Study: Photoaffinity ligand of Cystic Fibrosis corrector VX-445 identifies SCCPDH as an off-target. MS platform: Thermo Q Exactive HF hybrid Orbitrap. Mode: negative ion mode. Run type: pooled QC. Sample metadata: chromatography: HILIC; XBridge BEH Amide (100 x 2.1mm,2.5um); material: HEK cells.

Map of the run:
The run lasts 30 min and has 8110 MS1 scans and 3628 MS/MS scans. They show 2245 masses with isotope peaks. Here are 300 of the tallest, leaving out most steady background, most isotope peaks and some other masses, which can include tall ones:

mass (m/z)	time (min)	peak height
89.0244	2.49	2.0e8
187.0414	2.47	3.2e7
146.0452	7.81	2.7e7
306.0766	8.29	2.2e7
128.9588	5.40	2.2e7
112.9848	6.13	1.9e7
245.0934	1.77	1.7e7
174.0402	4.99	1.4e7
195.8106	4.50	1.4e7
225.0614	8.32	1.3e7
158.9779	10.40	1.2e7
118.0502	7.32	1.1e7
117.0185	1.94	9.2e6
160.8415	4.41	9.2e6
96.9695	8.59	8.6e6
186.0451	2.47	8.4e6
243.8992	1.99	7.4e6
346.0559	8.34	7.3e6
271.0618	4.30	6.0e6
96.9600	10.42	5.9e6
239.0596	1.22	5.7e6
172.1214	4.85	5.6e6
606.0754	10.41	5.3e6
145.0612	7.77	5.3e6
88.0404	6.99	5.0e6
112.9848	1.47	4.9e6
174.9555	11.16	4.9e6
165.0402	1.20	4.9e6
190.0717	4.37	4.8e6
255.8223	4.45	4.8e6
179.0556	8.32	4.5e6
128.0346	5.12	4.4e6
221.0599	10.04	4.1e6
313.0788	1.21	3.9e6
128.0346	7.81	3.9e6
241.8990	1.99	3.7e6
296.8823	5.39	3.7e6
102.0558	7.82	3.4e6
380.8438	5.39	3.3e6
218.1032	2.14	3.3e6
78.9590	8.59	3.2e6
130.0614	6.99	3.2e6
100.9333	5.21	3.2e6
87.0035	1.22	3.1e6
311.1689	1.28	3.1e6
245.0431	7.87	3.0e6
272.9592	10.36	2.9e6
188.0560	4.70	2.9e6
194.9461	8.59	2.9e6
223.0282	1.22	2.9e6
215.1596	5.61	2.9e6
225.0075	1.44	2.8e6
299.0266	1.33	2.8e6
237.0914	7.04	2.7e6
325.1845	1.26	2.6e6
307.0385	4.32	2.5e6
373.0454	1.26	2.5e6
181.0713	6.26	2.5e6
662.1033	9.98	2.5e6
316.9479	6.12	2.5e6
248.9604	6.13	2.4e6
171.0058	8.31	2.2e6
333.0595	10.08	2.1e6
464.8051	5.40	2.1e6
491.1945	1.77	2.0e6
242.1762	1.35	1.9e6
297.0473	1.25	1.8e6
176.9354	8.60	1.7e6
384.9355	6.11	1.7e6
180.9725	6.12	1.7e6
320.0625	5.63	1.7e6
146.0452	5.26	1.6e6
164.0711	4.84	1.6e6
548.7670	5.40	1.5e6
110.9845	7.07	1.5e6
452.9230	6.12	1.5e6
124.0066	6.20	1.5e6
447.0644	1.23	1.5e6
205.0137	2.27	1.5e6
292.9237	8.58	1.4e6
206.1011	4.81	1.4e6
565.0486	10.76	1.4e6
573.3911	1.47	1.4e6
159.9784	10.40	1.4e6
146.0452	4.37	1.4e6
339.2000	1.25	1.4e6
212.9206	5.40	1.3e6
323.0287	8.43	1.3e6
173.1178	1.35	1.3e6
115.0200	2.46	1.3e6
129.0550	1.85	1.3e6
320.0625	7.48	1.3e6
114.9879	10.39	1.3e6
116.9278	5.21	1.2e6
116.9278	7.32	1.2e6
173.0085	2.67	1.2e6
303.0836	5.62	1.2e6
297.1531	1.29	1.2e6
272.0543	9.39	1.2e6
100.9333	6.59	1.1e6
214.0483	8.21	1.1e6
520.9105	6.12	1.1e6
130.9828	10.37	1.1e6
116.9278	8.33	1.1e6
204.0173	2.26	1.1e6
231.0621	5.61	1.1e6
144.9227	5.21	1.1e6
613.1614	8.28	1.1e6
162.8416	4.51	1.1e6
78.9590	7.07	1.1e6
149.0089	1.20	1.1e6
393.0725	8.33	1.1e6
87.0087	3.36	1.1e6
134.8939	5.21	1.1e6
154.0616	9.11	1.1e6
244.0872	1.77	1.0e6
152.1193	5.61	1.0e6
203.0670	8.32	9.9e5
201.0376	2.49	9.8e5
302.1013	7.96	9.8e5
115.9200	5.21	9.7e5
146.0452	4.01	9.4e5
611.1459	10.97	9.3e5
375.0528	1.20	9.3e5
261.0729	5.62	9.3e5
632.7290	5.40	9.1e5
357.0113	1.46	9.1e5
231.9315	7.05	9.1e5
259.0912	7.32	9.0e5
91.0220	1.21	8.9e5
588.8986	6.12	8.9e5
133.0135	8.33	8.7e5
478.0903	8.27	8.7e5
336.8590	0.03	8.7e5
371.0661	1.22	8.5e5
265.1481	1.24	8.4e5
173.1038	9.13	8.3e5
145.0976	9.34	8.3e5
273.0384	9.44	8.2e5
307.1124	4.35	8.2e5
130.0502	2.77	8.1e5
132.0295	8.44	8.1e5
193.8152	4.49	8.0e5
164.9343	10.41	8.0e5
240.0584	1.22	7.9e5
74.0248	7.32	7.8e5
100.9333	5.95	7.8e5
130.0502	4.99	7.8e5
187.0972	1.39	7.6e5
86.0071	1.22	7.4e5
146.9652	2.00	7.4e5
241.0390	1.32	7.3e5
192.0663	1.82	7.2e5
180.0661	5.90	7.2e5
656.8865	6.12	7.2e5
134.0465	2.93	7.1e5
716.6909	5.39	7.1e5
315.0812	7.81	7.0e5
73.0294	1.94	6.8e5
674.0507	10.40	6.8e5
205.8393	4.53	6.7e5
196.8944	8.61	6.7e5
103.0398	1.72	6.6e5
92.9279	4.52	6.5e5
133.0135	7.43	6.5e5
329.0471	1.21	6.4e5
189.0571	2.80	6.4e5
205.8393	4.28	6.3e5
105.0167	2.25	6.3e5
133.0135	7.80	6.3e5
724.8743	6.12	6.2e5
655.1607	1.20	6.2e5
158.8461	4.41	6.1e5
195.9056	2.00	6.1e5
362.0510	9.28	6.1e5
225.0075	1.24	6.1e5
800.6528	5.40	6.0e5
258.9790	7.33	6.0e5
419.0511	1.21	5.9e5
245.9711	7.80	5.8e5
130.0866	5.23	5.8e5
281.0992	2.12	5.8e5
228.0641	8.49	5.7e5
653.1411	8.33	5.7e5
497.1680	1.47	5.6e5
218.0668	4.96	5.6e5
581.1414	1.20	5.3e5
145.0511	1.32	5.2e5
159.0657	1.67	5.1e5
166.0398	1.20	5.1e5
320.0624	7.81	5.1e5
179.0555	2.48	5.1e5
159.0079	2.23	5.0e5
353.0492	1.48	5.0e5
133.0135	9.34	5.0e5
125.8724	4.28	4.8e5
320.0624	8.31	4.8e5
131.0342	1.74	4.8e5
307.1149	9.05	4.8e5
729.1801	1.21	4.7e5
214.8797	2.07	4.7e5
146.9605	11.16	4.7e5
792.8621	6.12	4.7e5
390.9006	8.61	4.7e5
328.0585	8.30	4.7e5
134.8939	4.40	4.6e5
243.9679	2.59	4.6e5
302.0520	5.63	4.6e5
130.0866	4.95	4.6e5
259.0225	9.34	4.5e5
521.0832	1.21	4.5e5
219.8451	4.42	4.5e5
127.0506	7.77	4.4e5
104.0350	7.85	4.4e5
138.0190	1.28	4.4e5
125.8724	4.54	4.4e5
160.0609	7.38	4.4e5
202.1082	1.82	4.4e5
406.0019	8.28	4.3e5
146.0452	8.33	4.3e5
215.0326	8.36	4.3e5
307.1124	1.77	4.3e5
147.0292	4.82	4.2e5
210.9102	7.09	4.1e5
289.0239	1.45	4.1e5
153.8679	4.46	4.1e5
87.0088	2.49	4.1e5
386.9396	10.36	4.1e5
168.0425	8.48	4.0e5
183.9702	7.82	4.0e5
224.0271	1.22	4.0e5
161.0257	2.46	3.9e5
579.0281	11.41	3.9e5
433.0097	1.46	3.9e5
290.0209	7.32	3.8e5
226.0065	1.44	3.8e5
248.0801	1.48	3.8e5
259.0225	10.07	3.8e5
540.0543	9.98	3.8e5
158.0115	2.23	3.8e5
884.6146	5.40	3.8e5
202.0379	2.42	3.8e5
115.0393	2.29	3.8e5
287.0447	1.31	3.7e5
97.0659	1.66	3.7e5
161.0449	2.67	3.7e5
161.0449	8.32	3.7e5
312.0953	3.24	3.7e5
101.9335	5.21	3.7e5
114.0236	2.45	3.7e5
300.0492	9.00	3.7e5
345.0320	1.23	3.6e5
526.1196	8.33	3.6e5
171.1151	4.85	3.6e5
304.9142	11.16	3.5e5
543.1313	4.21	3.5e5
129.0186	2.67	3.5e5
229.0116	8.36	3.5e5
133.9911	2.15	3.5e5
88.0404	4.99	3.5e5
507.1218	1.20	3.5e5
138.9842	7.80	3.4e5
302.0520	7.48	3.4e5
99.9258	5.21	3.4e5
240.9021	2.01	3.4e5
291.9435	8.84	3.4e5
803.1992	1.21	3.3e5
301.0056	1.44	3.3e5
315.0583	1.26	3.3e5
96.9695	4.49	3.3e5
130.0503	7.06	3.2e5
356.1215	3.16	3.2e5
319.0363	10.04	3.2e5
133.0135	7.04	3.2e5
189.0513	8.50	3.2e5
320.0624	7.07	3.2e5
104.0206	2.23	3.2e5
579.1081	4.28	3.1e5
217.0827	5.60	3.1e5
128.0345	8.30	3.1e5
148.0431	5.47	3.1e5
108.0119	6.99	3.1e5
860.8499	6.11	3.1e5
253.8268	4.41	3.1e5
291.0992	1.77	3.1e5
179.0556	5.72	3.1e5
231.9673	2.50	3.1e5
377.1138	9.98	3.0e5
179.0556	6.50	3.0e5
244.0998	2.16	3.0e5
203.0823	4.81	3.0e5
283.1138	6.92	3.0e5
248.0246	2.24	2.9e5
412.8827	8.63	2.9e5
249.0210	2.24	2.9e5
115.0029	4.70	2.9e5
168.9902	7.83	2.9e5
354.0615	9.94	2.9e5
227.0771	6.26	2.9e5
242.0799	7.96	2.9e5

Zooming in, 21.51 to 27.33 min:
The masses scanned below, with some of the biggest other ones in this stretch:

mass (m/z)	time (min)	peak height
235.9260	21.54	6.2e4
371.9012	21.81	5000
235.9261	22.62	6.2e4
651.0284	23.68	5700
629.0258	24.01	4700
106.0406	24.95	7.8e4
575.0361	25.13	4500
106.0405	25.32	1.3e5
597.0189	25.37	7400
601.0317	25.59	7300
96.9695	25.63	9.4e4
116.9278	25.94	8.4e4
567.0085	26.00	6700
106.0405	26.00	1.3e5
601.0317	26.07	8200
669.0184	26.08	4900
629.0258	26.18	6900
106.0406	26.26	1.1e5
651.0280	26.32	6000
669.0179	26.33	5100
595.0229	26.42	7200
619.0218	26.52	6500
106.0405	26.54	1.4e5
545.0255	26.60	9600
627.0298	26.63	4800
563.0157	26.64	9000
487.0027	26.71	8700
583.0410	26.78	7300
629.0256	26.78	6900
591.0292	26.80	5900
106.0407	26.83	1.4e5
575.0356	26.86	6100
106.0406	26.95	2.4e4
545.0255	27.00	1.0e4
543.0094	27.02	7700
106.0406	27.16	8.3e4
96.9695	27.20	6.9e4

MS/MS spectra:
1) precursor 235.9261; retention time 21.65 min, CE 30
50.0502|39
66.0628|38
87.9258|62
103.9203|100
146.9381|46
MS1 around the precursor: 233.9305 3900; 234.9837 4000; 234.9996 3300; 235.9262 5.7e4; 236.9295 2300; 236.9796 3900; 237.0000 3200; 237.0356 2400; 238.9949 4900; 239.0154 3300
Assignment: Reads as inorganic or metal-containing ion. (p = 0.65)

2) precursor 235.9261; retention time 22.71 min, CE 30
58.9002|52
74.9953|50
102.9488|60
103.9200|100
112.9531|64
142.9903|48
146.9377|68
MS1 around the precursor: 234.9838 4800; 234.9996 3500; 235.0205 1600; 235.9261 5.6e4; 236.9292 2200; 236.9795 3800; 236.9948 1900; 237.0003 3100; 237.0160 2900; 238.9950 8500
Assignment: Reads as inorganic or metal-containing ion. (p = 0.65)

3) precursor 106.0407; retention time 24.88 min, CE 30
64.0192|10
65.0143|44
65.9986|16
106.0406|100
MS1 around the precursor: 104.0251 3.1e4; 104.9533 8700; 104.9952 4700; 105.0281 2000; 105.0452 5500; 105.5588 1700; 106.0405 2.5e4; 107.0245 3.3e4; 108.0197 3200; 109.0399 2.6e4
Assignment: C5H4N3-; most likely C5H5N3 as [M-H]-. No structure assigned. (p = 0.95).
Assigned peaks:
- 64.0192 C4H2N- loss of CH2N2
- 65.0143 C3HN2- loss of C2H3N
- 106.0406 C5H4N3- precursor

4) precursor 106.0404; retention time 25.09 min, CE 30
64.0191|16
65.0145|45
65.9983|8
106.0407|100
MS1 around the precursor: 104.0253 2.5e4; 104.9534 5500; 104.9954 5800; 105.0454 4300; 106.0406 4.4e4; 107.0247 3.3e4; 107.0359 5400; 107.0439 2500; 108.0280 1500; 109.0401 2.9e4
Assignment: C5H4N3-; most likely C5H5N3 as [M-H]-. No structure assigned. (p = 0.95).
Assigned peaks:
- 64.0191 C4H2N- loss of CH2N2
- 65.0145 C3HN2- loss of C2H3N
- 106.0407 C5H4N3- precursor

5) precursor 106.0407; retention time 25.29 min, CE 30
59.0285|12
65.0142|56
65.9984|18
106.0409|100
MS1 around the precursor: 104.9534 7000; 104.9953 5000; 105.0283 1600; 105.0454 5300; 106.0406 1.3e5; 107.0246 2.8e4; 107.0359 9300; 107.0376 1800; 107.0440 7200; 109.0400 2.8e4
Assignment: C5H4N3-; most likely C5H5N3 as [M-H]-. No structure assigned. (p = 0.94).
Assigned peaks:
- 65.0142 C3HN2- loss of C2H3N
- 106.0409 C5H4N3- precursor

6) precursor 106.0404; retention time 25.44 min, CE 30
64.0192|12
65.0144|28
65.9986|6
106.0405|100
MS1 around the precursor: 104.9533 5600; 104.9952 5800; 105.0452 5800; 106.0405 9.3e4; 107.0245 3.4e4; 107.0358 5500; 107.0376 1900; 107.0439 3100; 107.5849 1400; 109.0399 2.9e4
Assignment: C5H4N3-; most likely C5H5N3 as [M-H]-. No structure assigned. (p = 0.95).
Assigned peaks:
- 64.0192 C4H2N- loss of CH2N2
- 65.0144 C3HN2- loss of C2H3N
- 106.0405 C5H4N3- precursor

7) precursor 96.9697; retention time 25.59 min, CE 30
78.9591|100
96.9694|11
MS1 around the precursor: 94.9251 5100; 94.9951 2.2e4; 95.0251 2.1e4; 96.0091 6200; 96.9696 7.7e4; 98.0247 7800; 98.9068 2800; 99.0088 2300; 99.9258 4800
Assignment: Composition CH2ClO3-; not identified further. This scan alone may not settle the call. (p = 0.92).
Assigned peaks:
- 78.9591 CClO2- loss of H2O
- 96.9694 CH2ClO3- precursor
Chance of each structure for CH3ClO3 [M-H]-:
- chloromethanetriol, OC(O)(O)Cl 0.27
- not listed 0.73

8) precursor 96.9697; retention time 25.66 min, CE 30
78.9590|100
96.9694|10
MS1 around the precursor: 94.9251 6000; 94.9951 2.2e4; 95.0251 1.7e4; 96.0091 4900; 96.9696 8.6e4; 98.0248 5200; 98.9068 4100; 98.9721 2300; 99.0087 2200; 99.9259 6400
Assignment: Composition CH2ClO3-; not identified further. (p = 0.94).
Assigned peaks:
- 78.9590 CClO2- loss of H2O
- 96.9694 CH2ClO3- precursor
Chance of each structure for CH3ClO3 [M-H]-:
- chloromethanetriol, OC(O)(O)Cl 0.33
- not listed 0.67

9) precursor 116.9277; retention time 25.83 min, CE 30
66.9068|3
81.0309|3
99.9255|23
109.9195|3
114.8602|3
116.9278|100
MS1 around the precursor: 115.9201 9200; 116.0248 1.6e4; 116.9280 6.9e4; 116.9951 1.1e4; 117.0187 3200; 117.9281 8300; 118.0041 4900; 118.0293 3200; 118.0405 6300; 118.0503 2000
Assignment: Reads as inorganic or metal-containing ion. (p = 0.65)

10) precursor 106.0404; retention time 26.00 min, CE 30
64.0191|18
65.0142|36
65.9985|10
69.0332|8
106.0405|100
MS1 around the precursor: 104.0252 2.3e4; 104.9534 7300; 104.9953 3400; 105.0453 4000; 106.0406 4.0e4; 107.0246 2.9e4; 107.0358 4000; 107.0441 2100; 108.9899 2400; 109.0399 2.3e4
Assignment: C5H4N3-; most likely C5H5N3 as [M-H]-. No structure assigned. (p = 0.95).
Assigned peaks:
- 64.0191 C4H2N- loss of CH2N2
- 65.0142 C3HN2- loss of C2H3N
- 106.0405 C5H4N3- precursor

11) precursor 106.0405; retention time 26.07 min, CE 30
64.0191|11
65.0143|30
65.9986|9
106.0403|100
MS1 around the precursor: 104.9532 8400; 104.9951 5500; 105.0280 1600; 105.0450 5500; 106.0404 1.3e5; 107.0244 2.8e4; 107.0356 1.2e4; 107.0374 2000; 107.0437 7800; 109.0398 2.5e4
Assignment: C5H4N3-; most likely C5H5N3 as [M-H]-. No structure assigned. (p = 0.95).
Assigned peaks:
- 64.0191 C4H2N- loss of CH2N2
- 65.0143 C3HN2- loss of C2H3N
- 106.0403 C5H4N3- precursor

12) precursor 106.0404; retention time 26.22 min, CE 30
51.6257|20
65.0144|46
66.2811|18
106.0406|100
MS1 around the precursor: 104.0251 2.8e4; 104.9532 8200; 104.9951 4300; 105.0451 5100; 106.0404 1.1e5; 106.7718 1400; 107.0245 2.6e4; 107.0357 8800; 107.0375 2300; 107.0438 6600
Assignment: C5H4N3-; most likely C5H5N3 as [M-H]-. No structure assigned. This scan alone may not settle the call. (p = 0.89).
Assigned peaks:
- 65.0144 C3HN2- loss of C2H3N
- 106.0406 C5H4N3- precursor

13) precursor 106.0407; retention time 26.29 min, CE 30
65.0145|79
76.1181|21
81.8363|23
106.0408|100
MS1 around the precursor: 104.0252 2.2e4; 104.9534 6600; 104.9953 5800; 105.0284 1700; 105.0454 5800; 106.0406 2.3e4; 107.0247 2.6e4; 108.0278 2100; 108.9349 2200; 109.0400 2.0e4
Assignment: C5H4N3-; most likely C5H5N3 as [M-H]-. No structure assigned. This scan alone may not settle the call. (p = 0.89).
Assigned peaks:
- 65.0145 C3HN2- loss of C2H3N
- 106.0408 C5H4N3- precursor

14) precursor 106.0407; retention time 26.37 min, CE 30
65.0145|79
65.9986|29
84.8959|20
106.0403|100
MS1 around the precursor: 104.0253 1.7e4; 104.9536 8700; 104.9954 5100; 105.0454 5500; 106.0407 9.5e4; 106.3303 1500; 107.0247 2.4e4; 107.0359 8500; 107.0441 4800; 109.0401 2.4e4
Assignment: C5H4N3-; most likely C5H5N3 as [M-H]-. No structure assigned. (p = 0.94).
Assigned peaks:
- 65.0145 C3HN2- loss of C2H3N
- 106.0403 C5H4N3- precursor

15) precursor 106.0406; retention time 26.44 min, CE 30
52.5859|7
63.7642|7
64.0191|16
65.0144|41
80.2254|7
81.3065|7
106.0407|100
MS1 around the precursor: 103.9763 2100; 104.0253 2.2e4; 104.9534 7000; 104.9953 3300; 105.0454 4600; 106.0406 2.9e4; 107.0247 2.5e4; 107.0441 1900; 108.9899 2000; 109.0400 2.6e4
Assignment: C5H4N3-; most likely C5H5N3 as [M-H]-. No structure assigned. This scan alone may not settle the call. (p = 0.92).
Assigned peaks:
- 64.0191 C4H2N- loss of CH2N2
- 65.0144 C3HN2- loss of C2H3N
- 106.0407 C5H4N3- precursor

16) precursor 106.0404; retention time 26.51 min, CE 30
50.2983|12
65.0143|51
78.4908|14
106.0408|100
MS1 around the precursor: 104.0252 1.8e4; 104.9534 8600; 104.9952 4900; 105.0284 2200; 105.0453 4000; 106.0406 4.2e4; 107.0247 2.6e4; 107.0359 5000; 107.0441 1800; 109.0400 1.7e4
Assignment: C5H4N3-; most likely C5H5N3 as [M-H]-. No structure assigned. This scan alone may not settle the call. (p = 0.92).
Assigned peaks:
- 65.0143 C3HN2- loss of C2H3N
- 106.0408 C5H4N3- precursor

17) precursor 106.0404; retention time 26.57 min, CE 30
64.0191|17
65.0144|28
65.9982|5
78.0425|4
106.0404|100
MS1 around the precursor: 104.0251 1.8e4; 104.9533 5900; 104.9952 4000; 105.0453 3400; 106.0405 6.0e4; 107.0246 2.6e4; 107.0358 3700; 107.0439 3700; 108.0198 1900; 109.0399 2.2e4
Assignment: C5H4N3-; most likely C5H5N3 as [M-H]-. No structure assigned. (p = 0.97).
Assigned peaks:
- 64.0191 C4H2N- loss of CH2N2
- 65.0144 C3HN2- loss of C2H3N
- 106.0404 C5H4N3- precursor

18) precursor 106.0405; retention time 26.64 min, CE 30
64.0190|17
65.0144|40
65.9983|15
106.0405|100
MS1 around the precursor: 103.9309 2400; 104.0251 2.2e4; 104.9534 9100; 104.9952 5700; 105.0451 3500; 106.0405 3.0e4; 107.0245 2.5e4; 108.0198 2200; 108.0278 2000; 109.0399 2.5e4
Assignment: C5H4N3-; most likely C5H5N3 as [M-H]-. No structure assigned. (p = 0.95).
Assigned peaks:
- 64.0190 C4H2N- loss of CH2N2
- 65.0144 C3HN2- loss of C2H3N
- 106.0405 C5H4N3- precursor

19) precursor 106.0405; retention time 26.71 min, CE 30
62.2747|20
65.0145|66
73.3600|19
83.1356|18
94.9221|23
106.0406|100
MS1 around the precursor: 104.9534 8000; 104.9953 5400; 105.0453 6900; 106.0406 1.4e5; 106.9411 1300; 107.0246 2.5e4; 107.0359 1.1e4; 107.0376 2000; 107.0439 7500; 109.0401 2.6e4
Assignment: Composition C5H4N3-; not identified further. This scan alone may not settle the call.

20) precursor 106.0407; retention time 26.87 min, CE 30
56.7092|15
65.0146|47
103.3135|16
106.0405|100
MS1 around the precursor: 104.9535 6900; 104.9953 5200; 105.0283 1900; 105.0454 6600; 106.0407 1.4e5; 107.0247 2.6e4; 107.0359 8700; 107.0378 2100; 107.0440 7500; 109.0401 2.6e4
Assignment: C5H4N3-; most likely C5H5N3 as [M-H]-. No structure assigned. This scan alone may not settle the call. (p = 0.92).
Assigned peaks:
- 65.0146 C3HN2- loss of C2H3N
- 106.0405 C5H4N3- precursor

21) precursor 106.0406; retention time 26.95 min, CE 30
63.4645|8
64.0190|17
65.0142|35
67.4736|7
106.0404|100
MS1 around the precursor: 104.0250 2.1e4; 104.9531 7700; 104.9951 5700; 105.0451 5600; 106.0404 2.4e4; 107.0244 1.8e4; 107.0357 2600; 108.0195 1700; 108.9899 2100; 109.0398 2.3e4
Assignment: C5H4N3-; most likely C5H5N3 as [M-H]-. No structure assigned. (p = 0.98).
Assigned peaks:
- 64.0190 C4H2N- loss of CH2N2
- 65.0142 C3HN2- loss of C2H3N
- 106.0404 C5H4N3- precursor
Chance of each structure for C5H5N3 [M-H]-:
- 2-(1-aminoethylidene)propanedinitrile, CC(N)=C(C#N)C#N 0.06
- CC(CC#N)=NC#N (in silico) 0.05
- not listed 0.89

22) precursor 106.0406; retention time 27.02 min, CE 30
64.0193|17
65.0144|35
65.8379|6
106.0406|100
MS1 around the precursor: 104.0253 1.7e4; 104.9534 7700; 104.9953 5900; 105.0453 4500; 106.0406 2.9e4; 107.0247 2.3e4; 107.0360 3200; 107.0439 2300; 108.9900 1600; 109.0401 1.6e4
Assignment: C5H4N3-; most likely C5H5N3 as [M-H]-. No structure assigned. (p = 0.98).
Assigned peaks:
- 64.0193 C4H2N- loss of CH2N2
- 65.0144 C3HN2- loss of C2H3N
- 106.0406 C5H4N3- precursor
Chance of each structure for C5H5N3 [M-H]-:
- 2-(1-aminoethylidene)propanedinitrile, CC(N)=C(C#N)C#N 0.06
- CC(CC#N)=NC#N (in silico) 0.05
- not listed 0.89

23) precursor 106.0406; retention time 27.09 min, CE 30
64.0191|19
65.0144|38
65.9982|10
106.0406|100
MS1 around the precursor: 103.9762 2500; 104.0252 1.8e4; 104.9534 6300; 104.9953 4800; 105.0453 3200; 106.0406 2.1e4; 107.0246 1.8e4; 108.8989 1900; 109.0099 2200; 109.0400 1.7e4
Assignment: C5H4N3-; most likely C5H5N3 as [M-H]-. No structure assigned. (p = 0.95).
Assigned peaks:
- 64.0191 C4H2N- loss of CH2N2
- 65.0144 C3HN2- loss of C2H3N
- 106.0406 C5H4N3- precursor

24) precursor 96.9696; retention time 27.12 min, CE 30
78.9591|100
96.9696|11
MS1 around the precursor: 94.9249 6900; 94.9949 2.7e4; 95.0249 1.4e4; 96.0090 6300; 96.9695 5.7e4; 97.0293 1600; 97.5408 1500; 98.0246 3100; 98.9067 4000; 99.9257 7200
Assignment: Tentative composition CH2ClO3-. This scan alone may not settle the call. (p = 0.79).
Assigned peaks:
- 78.9591 CClO2- loss of H2O
- 96.9696 CH2ClO3- precursor
Chance of each structure for CH3ClO3 [M-H]-:
- chloromethanetriol, OC(O)(O)Cl 0.24
- not listed 0.76

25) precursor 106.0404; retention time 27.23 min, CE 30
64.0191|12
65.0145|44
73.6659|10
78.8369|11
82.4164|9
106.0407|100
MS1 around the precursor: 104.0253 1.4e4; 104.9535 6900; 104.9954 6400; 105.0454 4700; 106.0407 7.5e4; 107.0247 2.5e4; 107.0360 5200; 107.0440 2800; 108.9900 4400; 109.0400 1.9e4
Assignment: C5H4N3-; most likely C5H5N3 as [M-H]-. No structure assigned. This scan alone may not settle the call. (p = 0.71).
Assigned peaks:
- 64.0191 C4H2N- loss of CH2N2
- 65.0145 C3HN2- loss of C2H3N
- 106.0407 C5H4N3- precursor
Chance of each structure for C5H5N3 [M-H]-:
- 2-(1-aminoethylidene)propanedinitrile, CC(N)=C(C#N)C#N 0.11
- 5-methyl-1H-imidazole-4-carbonitrile, Cc1[nH]cnc1C#N 0.03
- not listed 0.86

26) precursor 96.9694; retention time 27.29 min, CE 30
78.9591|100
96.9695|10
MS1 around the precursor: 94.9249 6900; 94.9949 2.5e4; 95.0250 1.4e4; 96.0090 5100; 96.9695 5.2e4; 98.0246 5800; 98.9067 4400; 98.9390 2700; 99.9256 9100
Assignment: Tentative composition CH2ClO3-. This scan alone may not settle the call. (p = 0.79).
Assigned peaks:
- 78.9591 CClO2- loss of H2O
- 96.9695 CH2ClO3- precursor
Chance of each structure for CH3ClO3 [M-H]-:
- chloromethanetriol, OC(O)(O)Cl 0.24
- not listed 0.76

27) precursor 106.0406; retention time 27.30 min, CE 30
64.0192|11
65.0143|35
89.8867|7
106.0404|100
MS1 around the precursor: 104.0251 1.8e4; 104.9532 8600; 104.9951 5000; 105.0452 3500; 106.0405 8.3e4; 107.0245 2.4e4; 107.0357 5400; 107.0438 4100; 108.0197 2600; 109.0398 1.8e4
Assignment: C5H4N3-; most likely C5H5N3 as [M-H]-. No structure assigned. (p = 0.95).
Assigned peaks:
- 64.0192 C4H2N- loss of CH2N2
- 65.0143 C3HN2- loss of C2H3N
- 106.0404 C5H4N3- precursor

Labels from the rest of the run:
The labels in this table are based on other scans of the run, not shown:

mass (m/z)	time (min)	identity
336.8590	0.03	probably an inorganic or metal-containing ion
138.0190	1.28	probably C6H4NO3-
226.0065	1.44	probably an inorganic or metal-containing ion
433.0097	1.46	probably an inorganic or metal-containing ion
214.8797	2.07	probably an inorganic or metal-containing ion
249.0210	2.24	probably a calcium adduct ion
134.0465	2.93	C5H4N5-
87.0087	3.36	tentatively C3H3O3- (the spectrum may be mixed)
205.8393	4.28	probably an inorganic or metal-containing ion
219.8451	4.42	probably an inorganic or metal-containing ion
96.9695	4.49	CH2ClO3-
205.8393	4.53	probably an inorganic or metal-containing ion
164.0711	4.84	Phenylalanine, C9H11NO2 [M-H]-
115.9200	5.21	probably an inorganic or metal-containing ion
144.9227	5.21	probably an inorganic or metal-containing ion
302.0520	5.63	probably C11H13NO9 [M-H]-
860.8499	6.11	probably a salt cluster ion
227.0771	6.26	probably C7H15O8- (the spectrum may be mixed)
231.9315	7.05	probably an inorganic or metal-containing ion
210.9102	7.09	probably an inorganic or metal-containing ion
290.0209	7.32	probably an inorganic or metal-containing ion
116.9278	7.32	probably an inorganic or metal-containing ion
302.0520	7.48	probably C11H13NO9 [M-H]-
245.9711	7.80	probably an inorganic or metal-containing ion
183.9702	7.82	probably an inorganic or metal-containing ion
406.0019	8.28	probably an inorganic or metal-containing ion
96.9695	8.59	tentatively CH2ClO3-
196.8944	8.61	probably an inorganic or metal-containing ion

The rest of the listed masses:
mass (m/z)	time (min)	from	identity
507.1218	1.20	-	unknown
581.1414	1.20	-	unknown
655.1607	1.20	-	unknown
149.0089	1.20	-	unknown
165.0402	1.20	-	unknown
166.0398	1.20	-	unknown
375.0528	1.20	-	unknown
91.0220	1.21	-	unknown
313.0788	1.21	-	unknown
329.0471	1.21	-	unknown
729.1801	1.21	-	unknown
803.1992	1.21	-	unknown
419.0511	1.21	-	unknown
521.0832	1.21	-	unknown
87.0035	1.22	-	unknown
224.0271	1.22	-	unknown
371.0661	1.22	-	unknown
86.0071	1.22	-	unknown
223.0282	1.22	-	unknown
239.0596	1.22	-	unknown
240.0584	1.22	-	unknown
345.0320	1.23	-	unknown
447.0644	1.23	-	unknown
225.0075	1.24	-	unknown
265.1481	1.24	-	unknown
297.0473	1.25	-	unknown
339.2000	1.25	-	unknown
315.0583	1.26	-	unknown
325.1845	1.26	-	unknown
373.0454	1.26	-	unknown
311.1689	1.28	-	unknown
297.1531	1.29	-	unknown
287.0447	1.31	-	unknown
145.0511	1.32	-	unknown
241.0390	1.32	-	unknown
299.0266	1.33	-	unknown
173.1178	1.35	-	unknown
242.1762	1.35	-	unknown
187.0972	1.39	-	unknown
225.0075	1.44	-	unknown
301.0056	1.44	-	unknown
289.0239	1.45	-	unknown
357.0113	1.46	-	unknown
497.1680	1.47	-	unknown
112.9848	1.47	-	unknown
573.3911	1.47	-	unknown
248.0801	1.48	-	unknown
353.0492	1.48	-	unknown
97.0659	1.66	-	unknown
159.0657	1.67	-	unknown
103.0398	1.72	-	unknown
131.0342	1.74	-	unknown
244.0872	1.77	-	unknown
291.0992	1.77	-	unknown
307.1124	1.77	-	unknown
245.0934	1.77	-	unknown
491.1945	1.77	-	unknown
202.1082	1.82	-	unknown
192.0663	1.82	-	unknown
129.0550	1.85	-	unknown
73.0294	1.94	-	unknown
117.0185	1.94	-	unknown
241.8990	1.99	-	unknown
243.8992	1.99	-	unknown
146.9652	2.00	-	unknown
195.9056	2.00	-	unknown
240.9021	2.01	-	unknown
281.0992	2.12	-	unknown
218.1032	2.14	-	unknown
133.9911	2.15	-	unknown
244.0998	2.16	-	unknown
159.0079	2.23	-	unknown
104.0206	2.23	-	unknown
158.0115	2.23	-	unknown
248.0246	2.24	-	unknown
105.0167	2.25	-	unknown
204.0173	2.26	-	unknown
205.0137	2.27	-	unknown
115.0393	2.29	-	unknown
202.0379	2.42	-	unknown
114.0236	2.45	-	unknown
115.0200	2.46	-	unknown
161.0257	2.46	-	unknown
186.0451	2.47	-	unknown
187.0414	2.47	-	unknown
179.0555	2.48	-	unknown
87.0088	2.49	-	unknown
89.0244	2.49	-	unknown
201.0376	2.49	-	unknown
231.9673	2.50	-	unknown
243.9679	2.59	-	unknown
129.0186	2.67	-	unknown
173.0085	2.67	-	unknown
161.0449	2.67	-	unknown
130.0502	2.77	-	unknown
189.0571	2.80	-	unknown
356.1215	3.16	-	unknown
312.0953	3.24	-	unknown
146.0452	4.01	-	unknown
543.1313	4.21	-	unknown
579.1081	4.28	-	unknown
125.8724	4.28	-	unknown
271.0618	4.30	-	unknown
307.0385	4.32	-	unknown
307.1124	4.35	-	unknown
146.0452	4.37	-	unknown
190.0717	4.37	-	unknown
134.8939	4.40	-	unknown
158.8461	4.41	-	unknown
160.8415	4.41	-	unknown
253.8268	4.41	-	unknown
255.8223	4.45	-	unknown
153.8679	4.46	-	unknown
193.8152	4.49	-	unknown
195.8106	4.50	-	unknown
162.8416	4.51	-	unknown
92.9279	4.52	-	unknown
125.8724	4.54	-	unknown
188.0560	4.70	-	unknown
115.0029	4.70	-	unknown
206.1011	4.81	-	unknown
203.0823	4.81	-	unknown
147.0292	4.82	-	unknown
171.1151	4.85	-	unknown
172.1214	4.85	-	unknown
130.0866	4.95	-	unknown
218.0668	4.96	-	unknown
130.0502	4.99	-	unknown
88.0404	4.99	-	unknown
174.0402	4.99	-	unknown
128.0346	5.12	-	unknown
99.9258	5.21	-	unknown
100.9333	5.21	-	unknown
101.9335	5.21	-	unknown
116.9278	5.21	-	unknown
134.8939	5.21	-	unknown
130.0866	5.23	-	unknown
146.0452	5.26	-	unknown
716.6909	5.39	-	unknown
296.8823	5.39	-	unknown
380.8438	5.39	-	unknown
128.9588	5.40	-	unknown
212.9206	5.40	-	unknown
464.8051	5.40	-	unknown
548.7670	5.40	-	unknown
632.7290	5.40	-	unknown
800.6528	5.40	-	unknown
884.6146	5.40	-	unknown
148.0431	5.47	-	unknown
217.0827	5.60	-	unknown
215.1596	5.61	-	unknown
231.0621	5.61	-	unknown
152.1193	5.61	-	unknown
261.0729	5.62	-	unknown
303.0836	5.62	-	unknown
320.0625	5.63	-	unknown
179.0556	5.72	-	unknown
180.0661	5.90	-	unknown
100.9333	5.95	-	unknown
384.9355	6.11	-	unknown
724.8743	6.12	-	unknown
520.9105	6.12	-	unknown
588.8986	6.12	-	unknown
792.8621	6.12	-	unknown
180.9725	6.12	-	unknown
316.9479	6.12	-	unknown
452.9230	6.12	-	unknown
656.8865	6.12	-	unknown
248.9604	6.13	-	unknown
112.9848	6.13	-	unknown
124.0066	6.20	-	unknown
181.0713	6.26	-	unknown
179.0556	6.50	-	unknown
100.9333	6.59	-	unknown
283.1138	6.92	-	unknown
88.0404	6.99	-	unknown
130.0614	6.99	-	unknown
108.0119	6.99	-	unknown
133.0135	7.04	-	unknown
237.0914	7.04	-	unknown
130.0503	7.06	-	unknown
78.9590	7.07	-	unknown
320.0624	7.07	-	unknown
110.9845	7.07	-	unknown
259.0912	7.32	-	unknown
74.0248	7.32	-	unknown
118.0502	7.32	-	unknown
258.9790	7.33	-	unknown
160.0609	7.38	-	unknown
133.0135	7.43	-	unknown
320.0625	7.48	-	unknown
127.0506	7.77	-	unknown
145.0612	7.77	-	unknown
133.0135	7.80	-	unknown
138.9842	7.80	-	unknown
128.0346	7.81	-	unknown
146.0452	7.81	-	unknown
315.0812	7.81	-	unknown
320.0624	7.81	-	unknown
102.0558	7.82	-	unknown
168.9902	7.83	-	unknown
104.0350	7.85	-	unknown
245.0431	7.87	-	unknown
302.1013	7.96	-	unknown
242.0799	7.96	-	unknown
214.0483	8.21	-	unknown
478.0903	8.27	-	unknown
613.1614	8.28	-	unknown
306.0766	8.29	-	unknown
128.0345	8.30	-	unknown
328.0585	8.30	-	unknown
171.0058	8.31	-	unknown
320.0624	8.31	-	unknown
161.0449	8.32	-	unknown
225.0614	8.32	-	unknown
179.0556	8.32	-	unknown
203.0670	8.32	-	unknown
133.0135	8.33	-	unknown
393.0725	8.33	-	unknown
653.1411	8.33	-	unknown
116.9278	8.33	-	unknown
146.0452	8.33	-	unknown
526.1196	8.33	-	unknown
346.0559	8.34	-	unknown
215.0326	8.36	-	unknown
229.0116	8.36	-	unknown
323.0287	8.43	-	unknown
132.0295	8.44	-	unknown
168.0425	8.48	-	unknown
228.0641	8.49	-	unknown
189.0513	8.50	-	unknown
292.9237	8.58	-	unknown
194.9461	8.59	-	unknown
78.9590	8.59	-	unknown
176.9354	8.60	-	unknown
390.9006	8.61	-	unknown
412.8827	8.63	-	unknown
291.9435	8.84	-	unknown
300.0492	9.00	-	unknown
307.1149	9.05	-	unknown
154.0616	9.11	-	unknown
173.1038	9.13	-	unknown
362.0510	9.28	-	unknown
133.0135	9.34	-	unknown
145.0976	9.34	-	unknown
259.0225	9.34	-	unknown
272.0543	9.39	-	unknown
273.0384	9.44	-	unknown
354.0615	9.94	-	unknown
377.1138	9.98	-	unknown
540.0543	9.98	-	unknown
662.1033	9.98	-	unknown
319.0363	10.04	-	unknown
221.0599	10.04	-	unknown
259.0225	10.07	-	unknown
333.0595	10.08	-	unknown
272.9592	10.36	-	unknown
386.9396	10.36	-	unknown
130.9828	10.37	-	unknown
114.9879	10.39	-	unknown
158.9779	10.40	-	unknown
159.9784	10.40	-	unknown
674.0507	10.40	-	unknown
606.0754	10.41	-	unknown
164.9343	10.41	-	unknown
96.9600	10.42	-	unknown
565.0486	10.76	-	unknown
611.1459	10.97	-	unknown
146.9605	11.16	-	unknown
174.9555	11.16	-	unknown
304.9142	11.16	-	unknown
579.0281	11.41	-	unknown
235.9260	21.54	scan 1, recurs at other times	probably an inorganic or metal-containing ion (perhaps background, or a peak's tail)
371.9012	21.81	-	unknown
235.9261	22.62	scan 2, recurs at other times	probably an inorganic or metal-containing ion (perhaps background, or a peak's tail)
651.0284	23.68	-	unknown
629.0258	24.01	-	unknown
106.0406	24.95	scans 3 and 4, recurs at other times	probably C5H5N3 [M-H]- (perhaps background, or a peak's tail)
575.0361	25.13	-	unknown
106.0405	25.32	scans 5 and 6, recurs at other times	probably C5H5N3 [M-H]- (perhaps background, or a peak's tail)
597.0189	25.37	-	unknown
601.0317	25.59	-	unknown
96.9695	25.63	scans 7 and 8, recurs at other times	probably CH2ClO3- (perhaps background, or a peak's tail)
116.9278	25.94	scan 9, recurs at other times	probably an inorganic or metal-containing ion (perhaps background, or a peak's tail)
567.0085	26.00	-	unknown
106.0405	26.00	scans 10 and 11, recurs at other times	probably C5H5N3 [M-H]- (perhaps background, or a peak's tail)
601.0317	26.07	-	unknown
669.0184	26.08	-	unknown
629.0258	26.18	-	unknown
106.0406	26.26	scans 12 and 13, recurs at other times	probably C5H5N3 [M-H]- (perhaps background, or a peak's tail)
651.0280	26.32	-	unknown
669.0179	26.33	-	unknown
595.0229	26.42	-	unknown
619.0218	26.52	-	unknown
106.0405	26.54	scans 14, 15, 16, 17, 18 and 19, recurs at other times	probably C5H5N3 [M-H]- (perhaps background, or a peak's tail)
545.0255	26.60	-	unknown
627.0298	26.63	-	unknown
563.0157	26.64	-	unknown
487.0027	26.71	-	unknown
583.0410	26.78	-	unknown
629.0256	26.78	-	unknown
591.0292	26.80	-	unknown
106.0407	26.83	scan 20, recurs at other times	probably C5H5N3 [M-H]- (perhaps background, or a peak's tail)
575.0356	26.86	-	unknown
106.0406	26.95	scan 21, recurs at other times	probably C5H5N3 [M-H]- (perhaps background, or a peak's tail)
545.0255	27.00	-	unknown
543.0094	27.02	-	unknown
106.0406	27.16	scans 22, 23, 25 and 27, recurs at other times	probably C5H5N3 [M-H]- (perhaps background, or a peak's tail)
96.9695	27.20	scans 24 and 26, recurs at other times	tentatively CH2ClO3- (perhaps background, or a peak's tail)